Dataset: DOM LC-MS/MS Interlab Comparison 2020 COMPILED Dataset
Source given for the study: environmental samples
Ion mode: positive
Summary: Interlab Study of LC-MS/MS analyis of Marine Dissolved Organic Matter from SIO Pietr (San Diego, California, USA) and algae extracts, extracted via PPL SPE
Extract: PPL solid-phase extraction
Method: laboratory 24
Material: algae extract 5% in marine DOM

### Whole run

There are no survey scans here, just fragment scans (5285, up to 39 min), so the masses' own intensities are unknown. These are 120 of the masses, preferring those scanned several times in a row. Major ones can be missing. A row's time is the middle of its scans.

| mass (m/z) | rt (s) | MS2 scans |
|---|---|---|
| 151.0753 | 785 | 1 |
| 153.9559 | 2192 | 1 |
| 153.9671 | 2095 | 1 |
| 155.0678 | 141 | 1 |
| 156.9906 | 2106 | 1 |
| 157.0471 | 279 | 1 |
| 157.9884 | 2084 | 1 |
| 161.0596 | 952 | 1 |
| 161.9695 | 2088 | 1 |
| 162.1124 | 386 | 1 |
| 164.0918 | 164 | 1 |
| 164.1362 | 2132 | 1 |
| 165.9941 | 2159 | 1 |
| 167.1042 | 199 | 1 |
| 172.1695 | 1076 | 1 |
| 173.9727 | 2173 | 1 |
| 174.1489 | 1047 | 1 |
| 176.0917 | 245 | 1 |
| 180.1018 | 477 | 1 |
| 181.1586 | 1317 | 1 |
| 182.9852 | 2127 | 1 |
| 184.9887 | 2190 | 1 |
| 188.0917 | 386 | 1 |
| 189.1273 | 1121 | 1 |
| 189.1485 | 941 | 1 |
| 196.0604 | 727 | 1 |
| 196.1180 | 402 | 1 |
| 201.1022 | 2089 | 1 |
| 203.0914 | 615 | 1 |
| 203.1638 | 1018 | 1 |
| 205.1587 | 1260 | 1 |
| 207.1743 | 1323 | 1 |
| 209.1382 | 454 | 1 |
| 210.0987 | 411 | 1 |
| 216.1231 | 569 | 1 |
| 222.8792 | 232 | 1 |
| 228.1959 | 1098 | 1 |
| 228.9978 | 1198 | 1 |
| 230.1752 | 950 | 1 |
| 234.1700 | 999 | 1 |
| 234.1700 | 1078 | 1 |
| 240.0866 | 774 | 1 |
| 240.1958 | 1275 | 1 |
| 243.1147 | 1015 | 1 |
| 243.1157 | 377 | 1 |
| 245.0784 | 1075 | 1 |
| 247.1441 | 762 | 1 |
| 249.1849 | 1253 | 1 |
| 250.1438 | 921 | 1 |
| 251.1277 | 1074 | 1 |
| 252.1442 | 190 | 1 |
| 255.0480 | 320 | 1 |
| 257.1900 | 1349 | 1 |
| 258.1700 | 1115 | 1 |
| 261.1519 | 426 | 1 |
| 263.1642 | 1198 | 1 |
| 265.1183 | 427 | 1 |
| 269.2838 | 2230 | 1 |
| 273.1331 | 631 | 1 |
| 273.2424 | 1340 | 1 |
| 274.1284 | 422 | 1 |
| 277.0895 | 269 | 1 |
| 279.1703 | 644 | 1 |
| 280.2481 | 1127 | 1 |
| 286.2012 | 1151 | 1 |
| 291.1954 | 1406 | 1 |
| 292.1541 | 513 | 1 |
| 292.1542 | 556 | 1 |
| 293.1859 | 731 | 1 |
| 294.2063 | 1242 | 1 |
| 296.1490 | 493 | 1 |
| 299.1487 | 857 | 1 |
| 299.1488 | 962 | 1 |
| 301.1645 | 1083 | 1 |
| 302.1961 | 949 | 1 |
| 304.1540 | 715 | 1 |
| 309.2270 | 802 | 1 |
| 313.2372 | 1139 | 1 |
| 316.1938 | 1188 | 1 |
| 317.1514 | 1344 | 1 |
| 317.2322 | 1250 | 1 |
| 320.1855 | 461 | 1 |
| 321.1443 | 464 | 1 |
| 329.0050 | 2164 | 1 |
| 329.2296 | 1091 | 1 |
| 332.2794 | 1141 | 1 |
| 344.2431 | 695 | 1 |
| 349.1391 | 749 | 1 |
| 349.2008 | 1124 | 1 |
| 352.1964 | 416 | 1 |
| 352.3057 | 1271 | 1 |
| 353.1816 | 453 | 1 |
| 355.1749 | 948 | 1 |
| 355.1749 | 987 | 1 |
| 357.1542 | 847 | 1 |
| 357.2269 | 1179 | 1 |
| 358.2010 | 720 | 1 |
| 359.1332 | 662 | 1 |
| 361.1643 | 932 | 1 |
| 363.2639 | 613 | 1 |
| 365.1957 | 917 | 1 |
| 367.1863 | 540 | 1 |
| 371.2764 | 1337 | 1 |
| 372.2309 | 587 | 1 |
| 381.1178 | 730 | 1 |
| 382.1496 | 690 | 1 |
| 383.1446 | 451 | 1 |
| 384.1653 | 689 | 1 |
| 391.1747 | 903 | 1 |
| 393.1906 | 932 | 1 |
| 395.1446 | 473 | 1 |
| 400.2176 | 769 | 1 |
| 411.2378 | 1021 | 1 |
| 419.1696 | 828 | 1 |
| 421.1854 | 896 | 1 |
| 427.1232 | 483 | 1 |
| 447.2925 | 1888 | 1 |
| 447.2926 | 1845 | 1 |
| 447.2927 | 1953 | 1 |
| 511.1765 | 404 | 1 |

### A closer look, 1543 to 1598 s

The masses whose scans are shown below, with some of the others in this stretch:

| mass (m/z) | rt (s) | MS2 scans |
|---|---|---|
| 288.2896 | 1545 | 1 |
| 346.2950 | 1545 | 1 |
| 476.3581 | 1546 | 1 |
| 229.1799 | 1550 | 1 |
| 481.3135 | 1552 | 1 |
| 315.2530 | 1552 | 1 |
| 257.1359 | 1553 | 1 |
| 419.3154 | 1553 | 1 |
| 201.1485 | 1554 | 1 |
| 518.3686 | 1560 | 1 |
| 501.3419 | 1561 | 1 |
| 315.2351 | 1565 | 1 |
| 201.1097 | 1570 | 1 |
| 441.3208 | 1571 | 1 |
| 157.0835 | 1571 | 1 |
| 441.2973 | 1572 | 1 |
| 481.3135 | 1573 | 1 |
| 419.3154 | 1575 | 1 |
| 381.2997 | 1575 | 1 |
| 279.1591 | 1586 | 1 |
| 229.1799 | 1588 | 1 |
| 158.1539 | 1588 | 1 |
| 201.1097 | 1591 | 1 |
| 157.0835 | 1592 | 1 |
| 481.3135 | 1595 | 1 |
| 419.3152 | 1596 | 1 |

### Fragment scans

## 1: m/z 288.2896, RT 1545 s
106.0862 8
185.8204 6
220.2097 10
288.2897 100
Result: Tentative composition C17H38NO2+.

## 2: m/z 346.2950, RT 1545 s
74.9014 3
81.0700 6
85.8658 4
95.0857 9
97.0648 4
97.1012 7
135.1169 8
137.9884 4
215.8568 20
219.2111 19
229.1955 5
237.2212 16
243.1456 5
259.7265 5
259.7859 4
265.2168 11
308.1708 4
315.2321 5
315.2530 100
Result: Likely formula C19H36O4 ([M+NH4]+, ion C19H40NO4+). Class: Fatty Acyls.
Peak assignments: m/z 81.0700 C6H9+; m/z 95.0857 C7H11+; m/z 97.1012 C7H13+; m/z 135.1169 C10H15+; m/z 219.2111 C16H27+; m/z 229.1955 C17H25+; m/z 237.2212 C16H29O+; m/z 265.2168 C17H29O2+; m/z 315.2530 C18H35O4+ loss of CH5N

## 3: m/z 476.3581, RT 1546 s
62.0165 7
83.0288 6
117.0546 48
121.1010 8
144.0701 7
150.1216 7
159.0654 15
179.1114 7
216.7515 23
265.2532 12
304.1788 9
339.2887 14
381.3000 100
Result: Likely formula C25H46O7 ([M+NH4]+, ion C25H50NO7+).
Peak assignments: m/z 117.0546 C5H9O3+; m/z 121.1010 C9H13+; m/z 159.0654 C7H11O4+; m/z 265.2532 C18H33O+; m/z 339.2887 C21H39O3+; m/z 381.3000 C23H41O4+

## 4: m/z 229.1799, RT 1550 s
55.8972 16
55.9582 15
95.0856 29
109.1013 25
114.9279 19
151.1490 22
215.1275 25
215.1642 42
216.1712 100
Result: Likely formula C13H24O3 ([M+H]+, ion C13H25O3+).
Peak assignments: m/z 95.0856 C7H11+; m/z 109.1013 C8H13+; m/z 151.1490 C11H19+ loss of C2H6O3; m/z 215.1642 C12H23O3+ loss of CH2

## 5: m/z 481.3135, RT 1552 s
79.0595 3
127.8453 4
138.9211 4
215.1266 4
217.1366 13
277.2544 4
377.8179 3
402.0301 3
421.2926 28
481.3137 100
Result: The ion is C25H46NaO7+. Another ion of the same compound would help confirm this.

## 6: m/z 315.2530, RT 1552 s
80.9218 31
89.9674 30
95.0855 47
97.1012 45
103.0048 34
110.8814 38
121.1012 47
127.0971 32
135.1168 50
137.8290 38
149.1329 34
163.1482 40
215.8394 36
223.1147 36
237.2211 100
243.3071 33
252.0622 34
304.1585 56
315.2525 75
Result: Tentative composition C18H35O4+.

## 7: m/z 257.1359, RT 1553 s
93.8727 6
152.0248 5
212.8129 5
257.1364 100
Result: Tentative composition C11H22NaO5+. This scan alone may not settle the call.

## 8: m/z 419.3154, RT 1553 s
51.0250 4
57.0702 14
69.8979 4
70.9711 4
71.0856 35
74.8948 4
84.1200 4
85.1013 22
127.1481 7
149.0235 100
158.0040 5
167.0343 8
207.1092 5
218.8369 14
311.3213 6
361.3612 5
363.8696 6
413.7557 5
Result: Formula candidates: C26H43O4+ 0.78. The first would be C26H42O4 as [M+H]+. If C26H43O4+: fragment formulas: 167.0343 C8H7O4+, 149.0235 C8H5O3+, 127.1481 C9H19+, 85.1013 C6H13+, 71.0856 C5H11+, 57.0702 C4H9+. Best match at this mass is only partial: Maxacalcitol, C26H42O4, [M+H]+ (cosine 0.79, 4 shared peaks).

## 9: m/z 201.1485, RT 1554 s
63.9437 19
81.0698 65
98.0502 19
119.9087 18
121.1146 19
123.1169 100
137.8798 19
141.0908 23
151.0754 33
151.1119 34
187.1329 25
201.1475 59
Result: Likely formula C11H20O3 ([M+H]+, ion C11H21O3+).
Peak assignments: m/z 81.0698 C6H9+; m/z 123.1169 C9H15+ loss of C2H6O3; m/z 141.0908 C8H13O2+ loss of C3H8O; m/z 151.1119 C10H15O+; m/z 187.1329 C10H19O3+ loss of CH2; m/z 201.1475 C11H21O3+ precursor

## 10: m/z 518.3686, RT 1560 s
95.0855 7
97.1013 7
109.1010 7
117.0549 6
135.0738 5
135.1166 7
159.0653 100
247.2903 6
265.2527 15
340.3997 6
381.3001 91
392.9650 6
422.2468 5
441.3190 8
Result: Tentatively 2,3-diacetyloxypropyl 9-acetyloxyoctadecanoate, CCCCCCCCCC(CCCCCCCC(=O)OCC(COC(C)=O)OC(C)=O)OC(C)=O or a related isomer (C27H48O8, [M+NH4]+).
Peak assignments: m/z 95.0855 C7H11+; m/z 97.1013 C7H13+; m/z 109.1010 C8H13+; m/z 117.0549 C5H9O3+; m/z 135.1166 C10H15+; m/z 159.0653 C7H11O4+; m/z 265.2527 C18H33O+; m/z 381.3001 C23H41O4+

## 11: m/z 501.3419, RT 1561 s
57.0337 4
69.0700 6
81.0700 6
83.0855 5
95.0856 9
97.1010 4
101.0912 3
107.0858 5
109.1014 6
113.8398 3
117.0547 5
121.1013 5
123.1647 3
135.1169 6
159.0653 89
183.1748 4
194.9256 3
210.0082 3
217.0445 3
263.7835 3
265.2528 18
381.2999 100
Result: Appears at about the same time as scan 10, and together they fit one molecule, C27H48O8, as [M+NH4]+ there and [M+H]+ here. The ion is then C27H49O8+.
Peak assignments: m/z 69.0700 C5H9+; m/z 81.0700 C6H9+; m/z 83.0855 C6H11+; m/z 95.0856 C7H11+; m/z 107.0858 C8H11+; m/z 109.1014 C8H13+; m/z 117.0547 C5H9O3+; m/z 121.1013 C9H13+; m/z 135.1169 C10H15+; m/z 159.0653 C7H11O4+; m/z 265.2528 C18H33O+; m/z 381.2999 C23H41O4+

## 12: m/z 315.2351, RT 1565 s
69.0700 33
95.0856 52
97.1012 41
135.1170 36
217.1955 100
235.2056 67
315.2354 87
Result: C18H35O2S+ fits the precursor's mass; [M+H]+ of C18H34O2S. Structure not assigned.
Peak assignments: m/z 69.0700 C5H9+; m/z 95.0856 C7H11+; m/z 97.1012 C7H13+; m/z 135.1170 C10H15+; m/z 217.1955 C16H25+; m/z 235.2056 C16H27O+; m/z 315.2354 C18H35O2S+ precursor

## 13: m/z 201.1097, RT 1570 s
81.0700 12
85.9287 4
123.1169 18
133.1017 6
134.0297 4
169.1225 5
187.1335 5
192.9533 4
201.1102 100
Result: Tentative composition C8H18NaO4+. The call may need more than this one scan.

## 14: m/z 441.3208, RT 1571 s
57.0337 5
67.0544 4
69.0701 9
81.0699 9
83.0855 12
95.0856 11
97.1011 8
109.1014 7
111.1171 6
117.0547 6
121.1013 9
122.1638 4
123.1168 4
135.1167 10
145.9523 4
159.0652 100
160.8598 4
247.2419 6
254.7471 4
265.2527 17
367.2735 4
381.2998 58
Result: Likely formula C25H44O6 ([M+H]+, ion C25H45O6+). Class: Glycerolipids.
Peak assignments: m/z 57.0337 C3H5O+; m/z 67.0544 C5H7+; m/z 69.0701 C5H9+; m/z 81.0699 C6H9+; m/z 83.0855 C6H11+; m/z 95.0856 C7H11+; m/z 97.1011 C7H13+; m/z 109.1014 C8H13+; m/z 111.1171 C8H15+; m/z 117.0547 C5H9O3+; m/z 121.1013 C9H13+; m/z 135.1167 C10H15+; m/z 159.0652 C7H11O4+; m/z 247.2419 C18H31+; m/z 265.2527 C18H33O+; m/z 381.2998 C23H41O4+ loss of C2H4O2

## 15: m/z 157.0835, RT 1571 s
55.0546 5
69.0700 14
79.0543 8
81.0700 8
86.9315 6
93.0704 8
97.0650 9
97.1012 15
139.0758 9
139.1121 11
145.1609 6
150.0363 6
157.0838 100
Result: Tentative composition C6H14NaO3+. The call may need more than this one scan.

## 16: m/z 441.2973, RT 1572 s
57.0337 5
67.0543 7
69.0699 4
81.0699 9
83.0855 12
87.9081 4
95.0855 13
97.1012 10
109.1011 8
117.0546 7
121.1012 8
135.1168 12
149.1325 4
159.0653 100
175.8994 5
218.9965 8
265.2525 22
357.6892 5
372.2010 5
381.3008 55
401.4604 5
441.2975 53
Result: Tentatively Diisononyl phthalate, CC(C)CCCCCCOC(=O)c1ccccc1C(=O)OCCCCCCC(C)C or a related isomer (C26H42O4, [M+Na]+). Class: Benzene and substituted derivatives. Another ion of the same compound would help confirm this.
Peak assignments: m/z 57.0337 C3H5O+; m/z 67.0543 C5H7+; m/z 69.0699 C5H9+; m/z 81.0699 C6H9+; m/z 83.0855 C6H11+; m/z 95.0855 C7H11+; m/z 97.1012 C7H13+; m/z 109.1011 C8H13+; m/z 117.0546 C5H9O3+; m/z 121.1012 C9H13+; m/z 135.1168 C10H15+; m/z 149.1325 C11H17+; m/z 159.0653 C7H11O4+; m/z 265.2525 C18H33O+; m/z 381.3008 C23H41O4+ loss of C3HNa; m/z 441.2975 C26H42NaO4+ precursor

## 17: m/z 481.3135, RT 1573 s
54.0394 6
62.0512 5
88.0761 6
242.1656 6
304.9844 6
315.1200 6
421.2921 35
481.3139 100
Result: Neutral losses: C2H4O2 to 421.2921. By mass alone: 88.0761 C4H10NO+.

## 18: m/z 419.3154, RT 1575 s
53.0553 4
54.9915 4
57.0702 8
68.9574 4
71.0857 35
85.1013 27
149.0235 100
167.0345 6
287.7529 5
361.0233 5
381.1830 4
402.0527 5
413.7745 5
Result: Formula candidates: C26H43O4+ 0.88. The first would be C26H42O4 as [M+H]+. If C26H43O4+: peaks explained: 167.0345 C8H7O4+, 149.0235 C8H5O3+, 85.1013 C6H13+, 71.0857 C5H11+, 57.0702 C4H9+.

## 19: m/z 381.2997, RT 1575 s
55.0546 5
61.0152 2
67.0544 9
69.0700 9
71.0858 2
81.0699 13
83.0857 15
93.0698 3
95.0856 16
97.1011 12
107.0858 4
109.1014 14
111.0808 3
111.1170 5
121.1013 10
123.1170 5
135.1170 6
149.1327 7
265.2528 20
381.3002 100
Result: The ion is C23H41O4+. Class: Glycerolipids.
Peak assignments: m/z 55.0546 C4H7+; m/z 67.0544 C5H7+; m/z 69.0700 C5H9+; m/z 71.0858 C5H11+; m/z 81.0699 C6H9+; m/z 83.0857 C6H11+; m/z 93.0698 C7H9+; m/z 95.0856 C7H11+; m/z 97.1011 C7H13+; m/z 107.0858 C8H11+; m/z 109.1014 C8H13+; m/z 111.0808 C7H11O+; m/z 111.1170 C8H15+; m/z 121.1013 C9H13+; m/z 123.1170 C9H15+; m/z 135.1170 C10H15+; m/z 149.1327 C11H17+; m/z 265.2528 C18H33O+; m/z 381.3002 C23H41O4+ precursor

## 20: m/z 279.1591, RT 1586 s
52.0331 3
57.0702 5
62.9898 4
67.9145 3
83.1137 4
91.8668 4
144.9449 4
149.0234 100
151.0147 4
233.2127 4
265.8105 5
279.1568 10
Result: Likely formula C16H22O4 ([M+H]+, ion C16H23O4+). Class: Benzene and substituted derivatives.
Peak assignments: m/z 57.0702 C4H9+; m/z 149.0234 C8H5O3+; m/z 279.1568 C16H23O4+ precursor
Possible structures for C16H22O4 [M+H]+ (probability): 29% Diisobutyl phthalate, CC(C)COC(=O)c1ccccc1C(=O)OCC(C)C; 17% Dibutyl phthalate, CCCCOC(=O)c1ccccc1C(=O)OCCCC; 54% something else

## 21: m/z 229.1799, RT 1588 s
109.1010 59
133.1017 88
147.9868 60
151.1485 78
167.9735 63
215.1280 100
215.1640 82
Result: Tentative composition C13H25O3+.
Peak assignments: m/z 109.1010 C8H13+; m/z 133.1017 C10H13+; m/z 151.1485 C11H19+ loss of C2H6O3; m/z 215.1640 C12H23O3+ loss of CH2

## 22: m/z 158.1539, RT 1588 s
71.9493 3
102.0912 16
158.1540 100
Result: Likely formula C9H19NO ([M+H]+, ion C9H20NO+). This scan alone may not settle the call.
Peak assignments: m/z 102.0912 C5H12NO+ loss of C4H8; m/z 158.1540 C9H20NO+ precursor

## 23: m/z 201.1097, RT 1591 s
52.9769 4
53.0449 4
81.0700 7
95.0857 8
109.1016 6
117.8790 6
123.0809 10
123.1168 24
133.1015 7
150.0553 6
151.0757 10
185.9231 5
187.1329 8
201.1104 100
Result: Tentative composition C8H18NaO4+. The call may need more than this one scan.

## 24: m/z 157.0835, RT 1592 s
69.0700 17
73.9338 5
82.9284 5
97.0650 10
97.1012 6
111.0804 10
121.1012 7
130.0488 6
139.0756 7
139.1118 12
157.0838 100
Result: Tentative composition C6H14NaO3+. The call may need more than this one scan.

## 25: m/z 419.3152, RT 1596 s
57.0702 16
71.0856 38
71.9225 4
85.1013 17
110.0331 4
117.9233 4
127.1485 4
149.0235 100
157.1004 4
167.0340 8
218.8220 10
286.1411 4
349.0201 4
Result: Formula candidates: C26H43O4+ 0.87. If C26H43O4+: assigned product ions: 167.0340 C8H7O4+, 157.1004 C12H13+, 149.0235 C8H5O3+, 127.1485 C9H19+, 85.1013 C6H13+, 71.0856 C5H11+, 57.0702 C4H9+. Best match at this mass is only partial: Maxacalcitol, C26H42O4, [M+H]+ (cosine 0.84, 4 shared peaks). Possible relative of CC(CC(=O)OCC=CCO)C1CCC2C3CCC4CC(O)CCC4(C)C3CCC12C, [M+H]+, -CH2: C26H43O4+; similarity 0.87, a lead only.

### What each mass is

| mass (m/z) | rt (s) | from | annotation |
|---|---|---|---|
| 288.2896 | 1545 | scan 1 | tentatively C17H38NO2+ |
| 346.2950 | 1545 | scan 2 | probably C19H36O4 [M+NH4]+ |
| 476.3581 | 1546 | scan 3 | probably C25H46O7 [M+NH4]+ |
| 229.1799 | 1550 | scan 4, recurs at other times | probably C13H24O3 [M+H]+ (perhaps background, or a peak's tail) |
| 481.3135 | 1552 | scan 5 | probably C25H46NaO7+ |
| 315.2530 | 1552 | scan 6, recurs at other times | tentatively C18H35O4+ (perhaps background, or a peak's tail) |
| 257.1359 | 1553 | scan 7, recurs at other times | tentatively C11H22NaO5+ (perhaps background, or a peak's tail) |
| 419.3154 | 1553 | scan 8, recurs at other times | unassigned (perhaps background, or a peak's tail) |
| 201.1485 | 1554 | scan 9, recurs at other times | probably C11H20O3 [M+H]+ (perhaps background, or a peak's tail) |
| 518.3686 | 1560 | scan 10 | tentatively 2,3-diacetyloxypropyl 9-acetyloxyoctadecanoate or an isomer, C27H48O8 [M+NH4]+ |
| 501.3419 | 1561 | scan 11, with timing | probably [M+H]+ of the molecule that gives 518.3686 (C27H48O8) |
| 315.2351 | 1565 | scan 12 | probably C18H34O2S [M+H]+ |
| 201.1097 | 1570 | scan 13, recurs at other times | tentatively C8H18NaO4+ (perhaps background, or a peak's tail) |
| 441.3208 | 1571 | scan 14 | probably C25H44O6 [M+H]+ |
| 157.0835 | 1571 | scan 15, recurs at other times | tentatively C6H14NaO3+ (perhaps background, or a peak's tail) |
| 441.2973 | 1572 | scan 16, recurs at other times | tentatively Diisononyl phthalate or an isomer, C26H42O4 [M+Na]+, usually a lab contaminant (perhaps background, or a peak's tail) |
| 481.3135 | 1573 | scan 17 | unassigned |
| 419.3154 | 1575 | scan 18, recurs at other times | unassigned (perhaps background, or a peak's tail) |
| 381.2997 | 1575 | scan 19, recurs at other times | C23H41O4+ (perhaps background, or a peak's tail) |
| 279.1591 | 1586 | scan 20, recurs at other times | probably C16H22O4 [M+H]+ (perhaps background, or a peak's tail) |
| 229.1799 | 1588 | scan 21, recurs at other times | tentatively C13H25O3+ (perhaps background, or a peak's tail) |
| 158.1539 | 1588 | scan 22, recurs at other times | probably C9H19NO [M+H]+ (perhaps background, or a peak's tail) |
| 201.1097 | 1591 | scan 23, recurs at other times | tentatively C8H18NaO4+ (perhaps background, or a peak's tail) |
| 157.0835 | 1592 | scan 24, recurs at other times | tentatively C6H14NaO3+ (perhaps background, or a peak's tail) |
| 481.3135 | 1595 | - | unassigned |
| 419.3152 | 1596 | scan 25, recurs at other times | unassigned (perhaps background, or a peak's tail) |

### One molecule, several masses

- At 1560 s, 2 masses probably come from one molecule, tentatively 2,3-diacetyloxypropyl 9-acetyloxyoctadecanoate or an isomer (C27H48O8): 518.3686 [M+NH4]+ and 501.3419 [M+H]+.